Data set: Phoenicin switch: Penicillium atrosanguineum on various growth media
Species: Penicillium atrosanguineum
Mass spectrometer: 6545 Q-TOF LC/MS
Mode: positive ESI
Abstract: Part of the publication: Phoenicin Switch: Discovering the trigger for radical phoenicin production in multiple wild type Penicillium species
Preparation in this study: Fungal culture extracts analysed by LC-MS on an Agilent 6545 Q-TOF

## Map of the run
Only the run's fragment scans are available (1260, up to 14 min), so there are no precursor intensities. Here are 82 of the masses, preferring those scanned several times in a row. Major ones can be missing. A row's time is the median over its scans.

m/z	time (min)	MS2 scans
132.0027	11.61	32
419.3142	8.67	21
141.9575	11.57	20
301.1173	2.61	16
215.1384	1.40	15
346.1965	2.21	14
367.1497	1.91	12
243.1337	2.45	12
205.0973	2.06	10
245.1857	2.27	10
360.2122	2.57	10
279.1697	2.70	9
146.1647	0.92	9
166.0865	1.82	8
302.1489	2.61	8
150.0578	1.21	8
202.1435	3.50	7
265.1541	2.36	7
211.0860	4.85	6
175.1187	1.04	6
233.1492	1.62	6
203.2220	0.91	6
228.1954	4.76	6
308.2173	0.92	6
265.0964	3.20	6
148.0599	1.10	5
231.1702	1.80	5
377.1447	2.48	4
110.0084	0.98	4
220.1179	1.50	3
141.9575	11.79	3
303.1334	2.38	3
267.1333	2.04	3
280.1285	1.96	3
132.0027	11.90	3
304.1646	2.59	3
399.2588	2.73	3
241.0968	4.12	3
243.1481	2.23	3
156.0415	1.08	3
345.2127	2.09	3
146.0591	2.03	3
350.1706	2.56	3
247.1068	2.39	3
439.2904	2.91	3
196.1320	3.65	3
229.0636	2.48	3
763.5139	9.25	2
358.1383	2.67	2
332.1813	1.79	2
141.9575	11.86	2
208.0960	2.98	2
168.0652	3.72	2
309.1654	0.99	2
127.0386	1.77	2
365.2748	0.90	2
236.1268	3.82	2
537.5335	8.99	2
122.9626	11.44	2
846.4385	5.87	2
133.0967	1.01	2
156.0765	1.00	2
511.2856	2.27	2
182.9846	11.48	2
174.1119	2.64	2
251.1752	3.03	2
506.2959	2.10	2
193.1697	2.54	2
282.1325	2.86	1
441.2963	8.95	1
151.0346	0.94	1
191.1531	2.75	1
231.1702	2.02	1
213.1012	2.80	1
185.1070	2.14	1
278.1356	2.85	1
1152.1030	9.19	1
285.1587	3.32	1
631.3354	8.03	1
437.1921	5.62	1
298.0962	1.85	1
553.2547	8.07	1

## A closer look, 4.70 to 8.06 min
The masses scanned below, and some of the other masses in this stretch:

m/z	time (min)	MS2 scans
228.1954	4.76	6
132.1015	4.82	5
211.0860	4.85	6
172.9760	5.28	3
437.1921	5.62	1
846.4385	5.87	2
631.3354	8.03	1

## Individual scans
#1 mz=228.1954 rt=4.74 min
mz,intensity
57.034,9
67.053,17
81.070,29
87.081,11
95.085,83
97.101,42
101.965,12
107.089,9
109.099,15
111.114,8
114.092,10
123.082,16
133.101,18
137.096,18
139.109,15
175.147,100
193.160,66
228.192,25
The ion is C13H26NO2+. Confidence 1.00.
Peaks:
  57.034 C3H5O+
  81.070 C6H9+
  87.081 C5H11O+
  95.085 C7H11+
  97.101 C7H13+
  114.092 C6H12NO+
  133.101 C10H13+
  175.147 C13H19+ (2 H2O + NH3 lost)

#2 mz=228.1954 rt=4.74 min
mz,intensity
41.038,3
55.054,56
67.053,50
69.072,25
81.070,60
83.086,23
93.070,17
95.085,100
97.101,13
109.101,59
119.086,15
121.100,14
The ion is C13H26NO2+. Confidence 1.00. Class: Fatty Acyls.
Peaks:
  55.054 C4H7+
  81.070 C6H9+
  83.086 C6H11+
  93.070 C7H9+
  95.085 C7H11+
  97.101 C7H13+
  109.101 C8H13+
  119.086 C9H11+

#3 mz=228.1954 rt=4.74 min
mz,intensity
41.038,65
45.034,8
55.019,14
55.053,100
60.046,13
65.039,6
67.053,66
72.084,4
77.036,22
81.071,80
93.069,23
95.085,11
The ion is C13H26NO2+. Confidence 0.99.
Peaks:
  41.038 C3H5+
  45.034 C2H5O+
  55.053 C4H7+
  65.039 C5H5+
  67.053 C5H7+
  81.071 C6H9+
  93.069 C7H9+
  95.085 C7H11+

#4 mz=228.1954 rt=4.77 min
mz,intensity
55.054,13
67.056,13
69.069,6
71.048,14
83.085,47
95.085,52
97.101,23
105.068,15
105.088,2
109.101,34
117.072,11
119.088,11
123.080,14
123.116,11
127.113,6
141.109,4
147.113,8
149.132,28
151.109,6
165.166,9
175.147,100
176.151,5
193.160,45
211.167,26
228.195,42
The ion is C13H26NO2+. Confidence 1.00.
Peaks:
  55.054 C4H7+
  69.069 C5H9+
  83.085 C6H11+
  95.085 C7H11+
  97.101 C7H13+
  109.101 C8H13+
  123.080 C8H11O+
  123.116 C9H15+
  149.132 C11H17+
  193.160 C13H21O+ (H2O + NH3 lost)
  228.195 C13H26NO2+ precursor

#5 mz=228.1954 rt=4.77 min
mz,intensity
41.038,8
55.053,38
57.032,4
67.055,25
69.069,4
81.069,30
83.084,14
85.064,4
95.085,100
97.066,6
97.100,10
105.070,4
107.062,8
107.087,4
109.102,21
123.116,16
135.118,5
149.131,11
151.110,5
The ion is C13H26NO2+. Confidence 1.00.
Peaks:
  41.038 C3H5+
  67.055 C5H7+
  69.069 C5H9+
  81.069 C6H9+
  95.085 C7H11+
  97.100 C7H13+
  105.070 C8H9+
  109.102 C8H13+
  123.116 C9H15+

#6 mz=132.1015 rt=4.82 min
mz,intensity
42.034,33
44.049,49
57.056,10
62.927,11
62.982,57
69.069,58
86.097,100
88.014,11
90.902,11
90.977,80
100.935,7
Likely formula C6H13NO2 ([M+H]+, ion C6H14NO2+). Confidence 0.98. Class: Carboxylic acids and derivatives.
Chance of each structure for C6H13NO2 [M+H]+:
  Isoleucine, CCC(C)C(N)C(=O)O (23%)
  Leucine, CC(C)CC(N)C(=O)O (8%)
  Norleucine, CCCCC(N)C(=O)O (4%)
  1-aminopentyl formate, CCCCC(N)OC=O (3%)
  not listed (62%)
Peaks:
  42.034 C2H4N+ (C4H10O2 lost)
  44.049 C2H6N+ (C4H8O2 lost)
  69.069 C5H9+ (CH5NO2 lost)
  86.097 C5H12N+ (CH2O2 lost)

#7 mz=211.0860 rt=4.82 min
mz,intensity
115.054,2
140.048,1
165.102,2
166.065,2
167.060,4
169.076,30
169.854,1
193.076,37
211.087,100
[M+H]+ of C13H10N2O: 1-acetyl beta carboline, CC(=O)c1nccc2c1[nH]c1ccccc12, or an isomer much like it. Confidence 0.92. Class: Harmala alkaloids.
Chance of each structure for C13H10N2O [M+H]+:
  1-acetyl beta carboline, CC(=O)c1nccc2c1[nH]c1ccccc12 (46%)
  not listed (54%)
Peaks:
  115.054 C9H7+ (C4H4N2O lost)
  166.065 C12H8N+ (CH3NO lost)
  167.060 C11H7N2+ (C2H4O lost)
  169.076 C11H9N2+ (C2H2O lost)
  193.076 C13H9N2+ (H2O lost)
  211.087 C13H11N2O+ precursor

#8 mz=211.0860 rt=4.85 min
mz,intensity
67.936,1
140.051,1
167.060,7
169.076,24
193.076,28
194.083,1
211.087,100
[M+H]+ of C13H10N2O: 1-acetyl beta carboline, CC(=O)c1nccc2c1[nH]c1ccccc12, or an isomer much like it. Confidence 0.92. Class: Harmala alkaloids.
Chance of each structure for C13H10N2O [M+H]+:
  1-acetyl beta carboline, CC(=O)c1nccc2c1[nH]c1ccccc12 (46%)
  not listed (54%)
Peaks:
  167.060 C11H7N2+ (C2H4O lost)
  169.076 C11H9N2+ (C2H2O lost)
  193.076 C13H9N2+ (H2O lost)
  211.087 C13H11N2O+ precursor

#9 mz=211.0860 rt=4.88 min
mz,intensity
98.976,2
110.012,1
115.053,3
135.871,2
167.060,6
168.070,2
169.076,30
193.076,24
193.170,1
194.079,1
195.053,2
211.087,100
[M+H]+ of C13H10N2O: 1-acetyl beta carboline, CC(=O)c1nccc2c1[nH]c1ccccc12, or an isomer much like it. Confidence 0.91. Class: Harmala alkaloids.
Chance of each structure for C13H10N2O [M+H]+:
  1-acetyl beta carboline, CC(=O)c1nccc2c1[nH]c1ccccc12 (46%)
  not listed (54%)
Peaks:
  115.053 C9H7+ (C4H4N2O lost)
  167.060 C11H7N2+ (C2H4O lost)
  169.076 C11H9N2+ (C2H2O lost)
  193.076 C13H9N2+ (H2O lost)
  211.087 C13H11N2O+ precursor

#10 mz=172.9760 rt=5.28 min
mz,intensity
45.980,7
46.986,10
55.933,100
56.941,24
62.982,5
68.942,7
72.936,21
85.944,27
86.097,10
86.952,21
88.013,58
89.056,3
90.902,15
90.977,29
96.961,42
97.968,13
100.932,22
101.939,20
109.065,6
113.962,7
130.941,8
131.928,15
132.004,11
Likely inorganic or metal-containing ion. Confidence 0.80.

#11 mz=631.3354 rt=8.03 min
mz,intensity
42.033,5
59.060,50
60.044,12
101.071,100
Low-mass fragments fit 101.071 C4H9N2O+, 60.044 C2H6NO+, 59.060 C2H7N2+.

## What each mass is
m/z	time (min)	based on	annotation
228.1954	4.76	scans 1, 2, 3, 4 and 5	C13H26NO2+
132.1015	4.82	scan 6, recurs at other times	probably C6H13NO2 [M+H]+ (perhaps background, or a peak's tail)
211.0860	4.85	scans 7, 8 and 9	1-acetyl beta carboline or an isomer, C13H10N2O [M+H]+
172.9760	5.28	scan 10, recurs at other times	probably an inorganic or metal-containing ion (perhaps background, or a peak's tail)
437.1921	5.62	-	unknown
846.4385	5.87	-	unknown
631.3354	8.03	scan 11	unknown